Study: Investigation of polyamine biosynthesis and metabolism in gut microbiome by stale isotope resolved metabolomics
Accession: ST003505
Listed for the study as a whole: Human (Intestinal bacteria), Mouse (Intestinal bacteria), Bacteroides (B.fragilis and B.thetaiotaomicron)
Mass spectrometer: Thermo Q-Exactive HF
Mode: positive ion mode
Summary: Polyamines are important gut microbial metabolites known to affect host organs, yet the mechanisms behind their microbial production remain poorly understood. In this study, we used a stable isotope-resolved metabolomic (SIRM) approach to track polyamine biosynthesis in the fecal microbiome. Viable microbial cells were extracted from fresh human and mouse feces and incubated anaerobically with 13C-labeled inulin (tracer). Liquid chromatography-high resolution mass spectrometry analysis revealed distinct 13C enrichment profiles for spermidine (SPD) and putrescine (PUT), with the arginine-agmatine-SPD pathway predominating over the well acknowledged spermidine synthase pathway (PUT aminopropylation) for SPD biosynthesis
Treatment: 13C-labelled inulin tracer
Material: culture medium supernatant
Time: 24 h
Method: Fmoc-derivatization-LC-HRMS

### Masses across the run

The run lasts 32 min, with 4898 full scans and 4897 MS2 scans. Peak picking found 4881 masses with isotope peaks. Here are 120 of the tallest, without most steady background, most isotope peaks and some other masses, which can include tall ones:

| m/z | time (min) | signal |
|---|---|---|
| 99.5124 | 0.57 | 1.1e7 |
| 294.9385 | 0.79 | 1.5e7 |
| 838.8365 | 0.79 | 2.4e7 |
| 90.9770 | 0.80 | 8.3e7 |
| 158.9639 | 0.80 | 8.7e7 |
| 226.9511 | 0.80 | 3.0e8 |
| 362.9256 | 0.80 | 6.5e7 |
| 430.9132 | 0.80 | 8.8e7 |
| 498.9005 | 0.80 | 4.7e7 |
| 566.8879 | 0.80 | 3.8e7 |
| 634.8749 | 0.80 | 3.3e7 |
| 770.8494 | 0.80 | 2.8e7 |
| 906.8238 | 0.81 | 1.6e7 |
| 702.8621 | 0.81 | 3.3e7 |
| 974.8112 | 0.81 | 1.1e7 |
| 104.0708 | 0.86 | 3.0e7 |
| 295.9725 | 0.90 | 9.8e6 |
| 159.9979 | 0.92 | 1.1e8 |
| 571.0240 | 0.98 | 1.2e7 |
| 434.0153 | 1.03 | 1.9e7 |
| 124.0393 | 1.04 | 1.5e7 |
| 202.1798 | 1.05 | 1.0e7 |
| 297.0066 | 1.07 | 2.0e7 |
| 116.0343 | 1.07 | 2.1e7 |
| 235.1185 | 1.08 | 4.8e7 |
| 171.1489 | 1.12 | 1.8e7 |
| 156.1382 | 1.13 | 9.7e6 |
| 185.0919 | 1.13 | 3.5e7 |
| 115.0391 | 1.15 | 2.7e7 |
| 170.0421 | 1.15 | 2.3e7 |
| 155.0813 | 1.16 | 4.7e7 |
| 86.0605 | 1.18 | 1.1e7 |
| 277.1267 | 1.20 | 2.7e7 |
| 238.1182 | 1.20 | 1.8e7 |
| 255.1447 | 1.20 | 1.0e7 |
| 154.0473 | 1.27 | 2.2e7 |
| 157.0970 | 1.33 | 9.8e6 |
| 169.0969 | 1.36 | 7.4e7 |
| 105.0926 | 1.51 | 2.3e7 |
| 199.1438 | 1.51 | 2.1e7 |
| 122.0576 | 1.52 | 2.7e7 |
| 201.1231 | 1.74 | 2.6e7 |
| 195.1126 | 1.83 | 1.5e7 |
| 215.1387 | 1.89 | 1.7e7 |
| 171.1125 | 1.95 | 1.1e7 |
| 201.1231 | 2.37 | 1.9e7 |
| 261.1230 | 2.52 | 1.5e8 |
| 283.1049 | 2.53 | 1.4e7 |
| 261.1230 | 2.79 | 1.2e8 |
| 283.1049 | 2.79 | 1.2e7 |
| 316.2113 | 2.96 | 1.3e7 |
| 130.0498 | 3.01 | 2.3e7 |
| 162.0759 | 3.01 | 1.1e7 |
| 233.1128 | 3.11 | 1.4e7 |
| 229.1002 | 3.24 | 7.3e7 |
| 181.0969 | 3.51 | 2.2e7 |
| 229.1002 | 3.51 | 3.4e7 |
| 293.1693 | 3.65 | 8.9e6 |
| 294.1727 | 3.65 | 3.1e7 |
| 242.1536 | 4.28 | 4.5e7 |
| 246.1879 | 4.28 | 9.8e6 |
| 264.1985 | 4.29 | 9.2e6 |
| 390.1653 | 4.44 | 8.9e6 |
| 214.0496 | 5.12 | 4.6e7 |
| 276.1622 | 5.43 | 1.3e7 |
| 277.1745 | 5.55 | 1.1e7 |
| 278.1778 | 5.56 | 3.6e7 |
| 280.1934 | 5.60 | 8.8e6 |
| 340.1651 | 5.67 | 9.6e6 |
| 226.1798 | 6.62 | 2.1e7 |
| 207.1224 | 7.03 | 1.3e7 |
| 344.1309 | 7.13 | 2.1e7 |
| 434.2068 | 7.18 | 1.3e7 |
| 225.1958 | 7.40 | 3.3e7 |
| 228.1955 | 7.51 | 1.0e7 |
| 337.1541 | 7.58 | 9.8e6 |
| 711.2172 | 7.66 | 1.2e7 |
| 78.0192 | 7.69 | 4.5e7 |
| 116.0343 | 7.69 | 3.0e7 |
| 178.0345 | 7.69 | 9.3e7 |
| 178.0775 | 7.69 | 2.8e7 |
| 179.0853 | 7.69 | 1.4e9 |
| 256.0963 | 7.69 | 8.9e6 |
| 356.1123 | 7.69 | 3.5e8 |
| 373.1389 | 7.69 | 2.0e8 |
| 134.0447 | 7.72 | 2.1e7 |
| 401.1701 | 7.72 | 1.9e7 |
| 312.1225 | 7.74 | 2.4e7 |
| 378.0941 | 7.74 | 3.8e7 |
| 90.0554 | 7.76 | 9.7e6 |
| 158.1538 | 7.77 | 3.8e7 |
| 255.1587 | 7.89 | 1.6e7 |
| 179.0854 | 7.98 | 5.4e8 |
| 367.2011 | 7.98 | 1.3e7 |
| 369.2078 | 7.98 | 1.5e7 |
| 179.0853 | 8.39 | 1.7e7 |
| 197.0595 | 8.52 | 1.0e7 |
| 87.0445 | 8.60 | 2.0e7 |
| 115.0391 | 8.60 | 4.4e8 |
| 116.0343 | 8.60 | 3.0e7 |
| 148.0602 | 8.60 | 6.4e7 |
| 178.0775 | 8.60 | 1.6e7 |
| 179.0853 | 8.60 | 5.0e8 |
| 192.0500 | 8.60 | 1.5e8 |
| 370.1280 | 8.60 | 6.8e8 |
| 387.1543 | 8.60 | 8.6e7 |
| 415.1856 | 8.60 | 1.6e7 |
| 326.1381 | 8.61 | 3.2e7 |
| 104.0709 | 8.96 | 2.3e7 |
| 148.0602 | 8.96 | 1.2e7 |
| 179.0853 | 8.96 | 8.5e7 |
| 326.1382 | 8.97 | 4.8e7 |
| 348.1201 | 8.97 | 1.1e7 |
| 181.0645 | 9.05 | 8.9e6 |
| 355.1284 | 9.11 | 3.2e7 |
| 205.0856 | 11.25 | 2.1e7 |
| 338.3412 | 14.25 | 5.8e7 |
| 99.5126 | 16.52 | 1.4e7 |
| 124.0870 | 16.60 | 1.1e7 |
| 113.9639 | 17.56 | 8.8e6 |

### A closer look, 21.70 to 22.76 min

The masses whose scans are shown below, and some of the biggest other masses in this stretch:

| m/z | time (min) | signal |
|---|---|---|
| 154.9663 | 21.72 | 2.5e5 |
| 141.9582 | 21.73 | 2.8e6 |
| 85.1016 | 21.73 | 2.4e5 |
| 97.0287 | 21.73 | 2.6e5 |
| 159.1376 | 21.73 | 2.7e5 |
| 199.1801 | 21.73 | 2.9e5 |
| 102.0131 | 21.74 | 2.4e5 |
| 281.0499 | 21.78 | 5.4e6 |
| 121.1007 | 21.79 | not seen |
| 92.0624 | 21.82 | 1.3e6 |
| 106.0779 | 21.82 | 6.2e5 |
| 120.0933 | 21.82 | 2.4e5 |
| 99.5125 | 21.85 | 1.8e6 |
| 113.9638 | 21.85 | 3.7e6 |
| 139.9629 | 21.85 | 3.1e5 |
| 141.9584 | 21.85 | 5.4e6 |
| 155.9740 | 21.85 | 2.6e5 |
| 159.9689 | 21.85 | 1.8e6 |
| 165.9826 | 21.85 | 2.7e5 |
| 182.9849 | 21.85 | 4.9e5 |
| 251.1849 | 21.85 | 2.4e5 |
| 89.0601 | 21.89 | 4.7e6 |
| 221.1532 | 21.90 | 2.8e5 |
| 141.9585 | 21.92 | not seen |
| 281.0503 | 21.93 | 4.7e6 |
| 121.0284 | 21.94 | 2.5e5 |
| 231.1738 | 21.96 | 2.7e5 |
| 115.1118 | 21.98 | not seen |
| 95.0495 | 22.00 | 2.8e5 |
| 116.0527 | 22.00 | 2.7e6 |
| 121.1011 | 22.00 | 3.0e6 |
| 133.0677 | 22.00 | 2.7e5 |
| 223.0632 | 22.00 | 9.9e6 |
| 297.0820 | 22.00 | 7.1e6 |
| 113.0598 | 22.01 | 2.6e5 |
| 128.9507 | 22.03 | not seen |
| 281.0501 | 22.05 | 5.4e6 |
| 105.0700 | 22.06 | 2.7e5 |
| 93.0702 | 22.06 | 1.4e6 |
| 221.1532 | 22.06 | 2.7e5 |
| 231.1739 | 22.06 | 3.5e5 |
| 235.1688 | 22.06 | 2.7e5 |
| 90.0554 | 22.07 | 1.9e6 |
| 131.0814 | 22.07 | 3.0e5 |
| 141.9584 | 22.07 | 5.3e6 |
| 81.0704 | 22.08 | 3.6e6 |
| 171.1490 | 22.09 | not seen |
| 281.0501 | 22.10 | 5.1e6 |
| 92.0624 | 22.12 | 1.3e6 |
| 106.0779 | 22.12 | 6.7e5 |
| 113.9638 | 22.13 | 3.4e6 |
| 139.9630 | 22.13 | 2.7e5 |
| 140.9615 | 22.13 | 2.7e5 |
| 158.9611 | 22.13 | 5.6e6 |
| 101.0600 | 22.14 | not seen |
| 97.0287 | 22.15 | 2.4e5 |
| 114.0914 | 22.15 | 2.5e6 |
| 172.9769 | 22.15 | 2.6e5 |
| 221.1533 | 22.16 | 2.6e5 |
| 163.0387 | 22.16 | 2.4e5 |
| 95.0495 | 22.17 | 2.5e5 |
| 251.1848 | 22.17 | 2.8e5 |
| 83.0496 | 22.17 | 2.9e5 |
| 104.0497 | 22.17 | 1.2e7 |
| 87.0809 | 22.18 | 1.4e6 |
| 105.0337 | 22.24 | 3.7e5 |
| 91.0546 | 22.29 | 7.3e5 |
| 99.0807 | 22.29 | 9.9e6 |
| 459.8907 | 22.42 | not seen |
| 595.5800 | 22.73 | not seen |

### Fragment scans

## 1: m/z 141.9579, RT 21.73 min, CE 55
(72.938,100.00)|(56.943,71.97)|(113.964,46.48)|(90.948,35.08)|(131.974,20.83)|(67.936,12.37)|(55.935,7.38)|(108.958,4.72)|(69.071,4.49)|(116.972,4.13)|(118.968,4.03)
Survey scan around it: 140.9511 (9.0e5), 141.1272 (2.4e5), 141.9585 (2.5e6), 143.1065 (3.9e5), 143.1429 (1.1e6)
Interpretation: Likely inorganic or metal-containing ion. Confidence 0.80.

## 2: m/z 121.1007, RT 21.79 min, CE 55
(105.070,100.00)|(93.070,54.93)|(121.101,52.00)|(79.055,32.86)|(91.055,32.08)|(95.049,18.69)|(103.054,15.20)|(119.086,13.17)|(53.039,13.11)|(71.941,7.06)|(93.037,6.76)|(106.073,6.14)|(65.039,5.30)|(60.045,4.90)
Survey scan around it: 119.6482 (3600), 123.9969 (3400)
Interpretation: The ion is C9H13+. Confidence 1.00. Likely class: Benzene and substituted derivatives.
Assigned peaks:
- 53.039: C4H5+
- 65.039: C5H5+
- 79.055: C6H7+
- 91.055: C7H7+
- 93.070: C7H9+
- 105.070: C8H9+
- 121.101: C9H13+ precursor

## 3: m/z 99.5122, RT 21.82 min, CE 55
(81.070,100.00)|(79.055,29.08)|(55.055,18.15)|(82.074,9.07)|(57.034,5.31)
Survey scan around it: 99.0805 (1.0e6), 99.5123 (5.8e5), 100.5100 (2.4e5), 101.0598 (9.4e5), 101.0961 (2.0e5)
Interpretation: Unknown. The spectrum may be mixed.

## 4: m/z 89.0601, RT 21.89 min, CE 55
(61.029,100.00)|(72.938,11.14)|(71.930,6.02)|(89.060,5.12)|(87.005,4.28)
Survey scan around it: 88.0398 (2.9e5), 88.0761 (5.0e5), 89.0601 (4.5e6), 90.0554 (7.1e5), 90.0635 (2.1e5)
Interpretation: Likely formula C4H8O2 ([M+H]+, ion C4H9O2+). Confidence 0.74.
Chance of each structure for C4H8O2 [M+H]+:
- Ethyl acetate, CCOC(C)=O 24%
- 2-methyloxetan-2-ol, CC1(O)CCO1 5%
- 2-methoxy-3-methyloxirane, COC1OC1C 4%
- none of these 67%
Assigned peaks:
- 61.029: C2H5O2+
- 89.060: C4H9O2+ precursor

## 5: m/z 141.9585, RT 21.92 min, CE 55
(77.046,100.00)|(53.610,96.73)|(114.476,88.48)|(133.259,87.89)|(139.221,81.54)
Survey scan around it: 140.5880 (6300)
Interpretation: Likely inorganic or metal-containing ion. A better scan would help confirm this. Confidence 0.78.

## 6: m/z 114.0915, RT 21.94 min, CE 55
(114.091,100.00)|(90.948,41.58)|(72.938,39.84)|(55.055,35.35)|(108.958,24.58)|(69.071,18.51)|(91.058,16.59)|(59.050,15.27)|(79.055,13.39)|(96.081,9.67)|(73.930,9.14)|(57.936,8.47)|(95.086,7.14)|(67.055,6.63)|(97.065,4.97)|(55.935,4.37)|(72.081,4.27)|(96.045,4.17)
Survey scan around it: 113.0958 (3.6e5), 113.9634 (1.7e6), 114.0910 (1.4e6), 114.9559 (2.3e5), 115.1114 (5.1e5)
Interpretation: Likely formula C6H11NO ([M+H]+, ion C6H12NO+). The spectrum may be mixed.

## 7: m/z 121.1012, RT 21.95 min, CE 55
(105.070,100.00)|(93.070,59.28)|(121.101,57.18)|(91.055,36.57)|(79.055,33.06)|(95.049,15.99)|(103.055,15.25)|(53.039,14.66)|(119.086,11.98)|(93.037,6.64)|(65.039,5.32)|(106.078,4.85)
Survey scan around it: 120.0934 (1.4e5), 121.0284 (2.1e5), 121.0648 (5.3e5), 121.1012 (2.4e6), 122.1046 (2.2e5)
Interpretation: The ion is C9H13+. Confidence 1.00. Likely class: Benzene and substituted derivatives.
Assigned peaks:
- 53.039: C4H5+
- 65.039: C5H5+
- 79.055: C6H7+
- 91.055: C7H7+
- 93.070: C7H9+
- 105.070: C8H9+
- 121.101: C9H13+ precursor

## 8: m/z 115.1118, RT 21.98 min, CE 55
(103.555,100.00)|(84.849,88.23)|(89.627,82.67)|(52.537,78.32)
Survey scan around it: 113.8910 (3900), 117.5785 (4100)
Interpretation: Best ion formula, uncertain: C7H15O+. A better scan would help confirm this. Much of the strong signal is not assigned to this ion.

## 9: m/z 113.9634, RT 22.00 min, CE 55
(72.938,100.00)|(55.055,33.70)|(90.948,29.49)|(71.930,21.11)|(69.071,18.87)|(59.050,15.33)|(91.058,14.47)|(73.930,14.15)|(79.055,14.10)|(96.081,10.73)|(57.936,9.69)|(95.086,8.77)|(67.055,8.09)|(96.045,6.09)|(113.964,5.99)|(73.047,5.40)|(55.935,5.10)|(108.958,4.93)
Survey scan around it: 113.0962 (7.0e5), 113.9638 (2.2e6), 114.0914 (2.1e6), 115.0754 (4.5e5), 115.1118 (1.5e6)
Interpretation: Unknown. The spectrum may be mixed.

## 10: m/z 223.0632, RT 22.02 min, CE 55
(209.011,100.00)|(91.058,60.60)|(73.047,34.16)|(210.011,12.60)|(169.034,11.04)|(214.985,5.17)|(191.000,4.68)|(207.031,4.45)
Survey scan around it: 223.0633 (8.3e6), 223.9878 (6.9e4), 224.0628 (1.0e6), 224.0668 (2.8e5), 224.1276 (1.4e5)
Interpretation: Likely metal adduct ion. Confidence 0.55.

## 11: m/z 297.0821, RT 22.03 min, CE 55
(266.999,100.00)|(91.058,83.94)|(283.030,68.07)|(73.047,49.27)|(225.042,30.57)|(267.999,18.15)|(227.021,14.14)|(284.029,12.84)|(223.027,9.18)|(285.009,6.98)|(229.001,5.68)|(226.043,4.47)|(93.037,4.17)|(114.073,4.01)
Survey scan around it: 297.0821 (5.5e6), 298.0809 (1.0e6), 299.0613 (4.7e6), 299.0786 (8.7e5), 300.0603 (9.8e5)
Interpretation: Likely siloxane background ion. Confidence 0.95.

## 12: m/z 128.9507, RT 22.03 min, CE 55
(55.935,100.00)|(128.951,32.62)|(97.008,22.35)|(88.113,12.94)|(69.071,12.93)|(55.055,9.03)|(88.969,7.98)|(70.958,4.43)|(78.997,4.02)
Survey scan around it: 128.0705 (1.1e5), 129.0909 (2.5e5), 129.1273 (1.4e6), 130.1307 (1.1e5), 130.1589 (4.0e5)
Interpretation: Probably not a sample metabolite as such: iron adduct ion, FeC2H3NO2+. Confidence 0.97.

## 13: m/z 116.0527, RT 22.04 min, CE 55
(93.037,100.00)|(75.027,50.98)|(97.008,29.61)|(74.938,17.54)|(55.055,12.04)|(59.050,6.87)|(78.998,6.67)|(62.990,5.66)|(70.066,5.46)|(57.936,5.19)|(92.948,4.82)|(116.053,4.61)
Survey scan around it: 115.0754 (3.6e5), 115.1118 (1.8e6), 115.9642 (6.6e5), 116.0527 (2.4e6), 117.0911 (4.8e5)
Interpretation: Best ion formula, uncertain: C5H10NS+. Much of the strong signal is not assigned to this ion.

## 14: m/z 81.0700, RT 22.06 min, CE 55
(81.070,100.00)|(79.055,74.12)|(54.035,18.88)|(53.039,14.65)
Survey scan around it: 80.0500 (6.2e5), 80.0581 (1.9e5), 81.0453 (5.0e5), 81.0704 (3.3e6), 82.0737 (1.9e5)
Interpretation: The ion is C6H9+.

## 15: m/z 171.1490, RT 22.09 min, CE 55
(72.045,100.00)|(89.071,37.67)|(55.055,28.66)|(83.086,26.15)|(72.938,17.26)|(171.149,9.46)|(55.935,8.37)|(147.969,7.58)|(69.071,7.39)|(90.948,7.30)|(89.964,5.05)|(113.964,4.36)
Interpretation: Likely formula C9H18N2O ([M+H]+, ion C9H19N2O+). Confidence 0.95.
Chance of each structure for C9H18N2O [M+H]+:
- 3-Cyclohexyl-1,1-dimethylurea, CN(C)C(=O)NC1CCCCC1 25%
- none of these 75%
Assigned peaks:
- 55.055: C4H7+
- 69.071: C5H9+
- 72.045: C3H6NO+
- 83.086: C6H11+
- 89.071: C3H9N2O+
- 171.149: C9H19N2O+ precursor

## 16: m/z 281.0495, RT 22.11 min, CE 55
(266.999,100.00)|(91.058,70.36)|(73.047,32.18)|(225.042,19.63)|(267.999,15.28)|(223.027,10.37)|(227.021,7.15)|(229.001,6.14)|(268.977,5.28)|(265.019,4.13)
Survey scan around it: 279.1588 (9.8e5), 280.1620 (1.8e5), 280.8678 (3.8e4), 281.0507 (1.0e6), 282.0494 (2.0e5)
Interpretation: Likely siloxane background ion. Confidence 0.95.

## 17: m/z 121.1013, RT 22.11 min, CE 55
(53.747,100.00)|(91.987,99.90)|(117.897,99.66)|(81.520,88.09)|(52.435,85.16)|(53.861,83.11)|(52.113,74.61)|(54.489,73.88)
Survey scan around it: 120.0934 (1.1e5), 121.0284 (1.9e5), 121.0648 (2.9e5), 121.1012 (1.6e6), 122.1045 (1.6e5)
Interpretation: The ion is C9H13+. A better scan would help confirm this. Much of the strong signal is not assigned to this ion.

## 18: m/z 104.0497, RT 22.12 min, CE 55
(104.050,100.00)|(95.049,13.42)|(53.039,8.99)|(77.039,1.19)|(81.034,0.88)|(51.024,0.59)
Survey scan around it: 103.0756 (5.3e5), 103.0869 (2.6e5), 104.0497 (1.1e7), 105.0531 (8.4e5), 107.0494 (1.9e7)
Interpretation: The ion is C7H6N+.

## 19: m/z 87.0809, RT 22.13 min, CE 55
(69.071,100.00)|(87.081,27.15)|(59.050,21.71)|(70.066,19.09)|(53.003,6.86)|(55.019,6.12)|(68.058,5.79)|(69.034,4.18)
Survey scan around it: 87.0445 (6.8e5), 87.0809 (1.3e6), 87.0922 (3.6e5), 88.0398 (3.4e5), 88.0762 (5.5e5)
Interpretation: Precursor loses H2O to 69.071, C2H4 to 59.050.

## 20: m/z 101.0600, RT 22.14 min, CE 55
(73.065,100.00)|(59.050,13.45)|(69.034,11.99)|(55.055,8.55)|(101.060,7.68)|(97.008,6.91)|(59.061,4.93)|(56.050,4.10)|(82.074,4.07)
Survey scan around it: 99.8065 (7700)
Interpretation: Best ion formula, uncertain: C5H9O2+. Confidence 0.70.
Chance of each structure for C5H8O2 [M+H]+:
- Acetylacetone, CC(=O)CC(C)=O 29%
- none of these 71%
Assigned peaks:
- 55.055: C4H7+
- 59.050: C3H7O+
- 69.034: C4H5O+
- 73.065: C4H9O+
- 101.060: C5H9O2+ precursor

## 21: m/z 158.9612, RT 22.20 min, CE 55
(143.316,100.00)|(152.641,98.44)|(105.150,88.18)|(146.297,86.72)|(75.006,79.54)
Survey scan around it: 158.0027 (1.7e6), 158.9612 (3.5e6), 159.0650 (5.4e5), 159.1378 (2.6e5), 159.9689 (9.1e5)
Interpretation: Likely inorganic or metal-containing ion. A better scan would help confirm this. Confidence 0.78.

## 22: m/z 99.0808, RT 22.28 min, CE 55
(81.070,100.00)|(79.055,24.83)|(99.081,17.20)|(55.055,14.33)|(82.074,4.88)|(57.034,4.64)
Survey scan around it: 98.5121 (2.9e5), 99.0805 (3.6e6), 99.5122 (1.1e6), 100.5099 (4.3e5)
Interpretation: Likely formula C6H10O ([M+H]+, ion C6H11O+). Confidence 0.79.
Chance of each structure for C6H10O [M+H]+:
- Cyclohexanone, O=C1CCCCC1 25%
- 3-methylcyclopentanone, CC1CCC(=O)C1 8%
- 4-hexen-3-one, CC=CC(=O)CC 7%
- none of these 60%
Assigned peaks:
- 55.055: C4H7+
- 57.034: C3H5O+
- 81.070: C6H9+
- 99.081: C6H11O+ precursor

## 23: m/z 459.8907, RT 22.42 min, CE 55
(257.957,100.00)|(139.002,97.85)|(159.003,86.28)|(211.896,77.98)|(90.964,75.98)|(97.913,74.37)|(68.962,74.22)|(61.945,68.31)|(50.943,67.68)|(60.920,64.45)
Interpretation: Likely inorganic or metal-containing ion. Confidence 0.65.

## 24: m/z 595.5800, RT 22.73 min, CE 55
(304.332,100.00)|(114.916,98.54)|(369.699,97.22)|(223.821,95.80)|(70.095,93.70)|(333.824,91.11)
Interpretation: Likely inorganic or metal-containing ion. Confidence 0.65.

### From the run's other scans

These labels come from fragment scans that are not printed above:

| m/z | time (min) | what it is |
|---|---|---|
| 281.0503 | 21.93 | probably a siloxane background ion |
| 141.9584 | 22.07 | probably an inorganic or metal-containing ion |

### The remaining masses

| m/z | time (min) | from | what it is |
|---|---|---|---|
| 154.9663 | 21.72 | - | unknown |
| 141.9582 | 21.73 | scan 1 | probably an inorganic or metal-containing ion |
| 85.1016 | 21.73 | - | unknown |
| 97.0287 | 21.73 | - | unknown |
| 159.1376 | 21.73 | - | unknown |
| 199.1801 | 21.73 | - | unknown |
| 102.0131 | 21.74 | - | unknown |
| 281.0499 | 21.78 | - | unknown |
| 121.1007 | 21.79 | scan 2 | C9H13+ (not in the survey scan, so doubtful) |
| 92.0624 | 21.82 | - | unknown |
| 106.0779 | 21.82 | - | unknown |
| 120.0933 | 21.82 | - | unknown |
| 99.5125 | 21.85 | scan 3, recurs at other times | unknown (perhaps background, or a peak's tail) |
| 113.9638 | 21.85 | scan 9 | unknown |
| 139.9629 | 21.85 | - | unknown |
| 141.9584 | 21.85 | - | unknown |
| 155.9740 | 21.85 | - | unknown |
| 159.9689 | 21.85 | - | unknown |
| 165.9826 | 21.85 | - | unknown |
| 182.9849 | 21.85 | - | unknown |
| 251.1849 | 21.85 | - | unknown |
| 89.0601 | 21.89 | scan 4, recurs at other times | probably C4H8O2 [M+H]+ (perhaps background, or a peak's tail) |
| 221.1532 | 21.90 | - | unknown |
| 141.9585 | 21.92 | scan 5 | probably an inorganic or metal-containing ion (not in the survey scan, so doubtful) |
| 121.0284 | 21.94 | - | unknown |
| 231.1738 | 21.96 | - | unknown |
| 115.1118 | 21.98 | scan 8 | tentatively C7H15O+ (the spectrum may be mixed) (not in the survey scan, so doubtful) |
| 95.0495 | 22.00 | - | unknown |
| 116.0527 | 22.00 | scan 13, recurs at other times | tentatively C5H10NS+ (the spectrum may be mixed) (perhaps background, or a peak's tail) |
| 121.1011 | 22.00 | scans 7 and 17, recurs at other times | C9H13+ (perhaps background, or a peak's tail) |
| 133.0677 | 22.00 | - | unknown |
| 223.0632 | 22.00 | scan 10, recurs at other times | probably a metal adduct ion (perhaps background, or a peak's tail) |
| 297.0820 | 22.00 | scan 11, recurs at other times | probably a siloxane background ion (perhaps background, or a peak's tail) |
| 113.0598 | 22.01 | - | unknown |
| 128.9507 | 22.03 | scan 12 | probably an iron adduct ion (not in the survey scan, so doubtful) |
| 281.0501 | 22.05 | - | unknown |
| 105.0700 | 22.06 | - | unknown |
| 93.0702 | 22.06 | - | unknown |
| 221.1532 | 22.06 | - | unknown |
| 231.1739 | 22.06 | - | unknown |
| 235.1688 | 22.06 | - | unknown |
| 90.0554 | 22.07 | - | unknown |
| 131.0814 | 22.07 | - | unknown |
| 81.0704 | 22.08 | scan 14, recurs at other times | probably C6H9+ (perhaps background, or a peak's tail) |
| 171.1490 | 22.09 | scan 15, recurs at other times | probably C9H18N2O [M+H]+ (not in the survey scan, so doubtful) (perhaps background, or a peak's tail) |
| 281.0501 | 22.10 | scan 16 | probably a siloxane background ion |
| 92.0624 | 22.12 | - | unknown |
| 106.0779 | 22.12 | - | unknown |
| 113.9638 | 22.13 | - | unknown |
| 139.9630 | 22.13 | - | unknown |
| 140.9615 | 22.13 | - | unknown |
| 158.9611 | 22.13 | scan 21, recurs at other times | probably an inorganic or metal-containing ion (perhaps background, or a peak's tail) |
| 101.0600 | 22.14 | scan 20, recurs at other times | tentatively C5H9O2+ (not in the survey scan, so doubtful) (perhaps background, or a peak's tail) |
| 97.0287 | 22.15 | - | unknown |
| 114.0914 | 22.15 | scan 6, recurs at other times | probably C6H11NO [M+H]+ (the spectrum may be mixed) (perhaps background, or a peak's tail) |
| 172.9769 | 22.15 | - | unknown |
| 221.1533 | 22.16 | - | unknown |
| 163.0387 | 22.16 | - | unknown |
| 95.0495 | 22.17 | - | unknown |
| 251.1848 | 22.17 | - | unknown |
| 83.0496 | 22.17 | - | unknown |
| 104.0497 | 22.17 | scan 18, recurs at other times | probably C7H6N+ (perhaps background, or a peak's tail) |
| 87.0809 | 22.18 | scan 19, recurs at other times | unknown (perhaps background, or a peak's tail) |
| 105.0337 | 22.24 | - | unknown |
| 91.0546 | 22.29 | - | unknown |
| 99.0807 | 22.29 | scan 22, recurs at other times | probably C6H10O [M+H]+ (perhaps background, or a peak's tail) |
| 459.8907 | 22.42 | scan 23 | probably an inorganic or metal-containing ion (not in the survey scan, so doubtful) |
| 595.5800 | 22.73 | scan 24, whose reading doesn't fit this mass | unknown |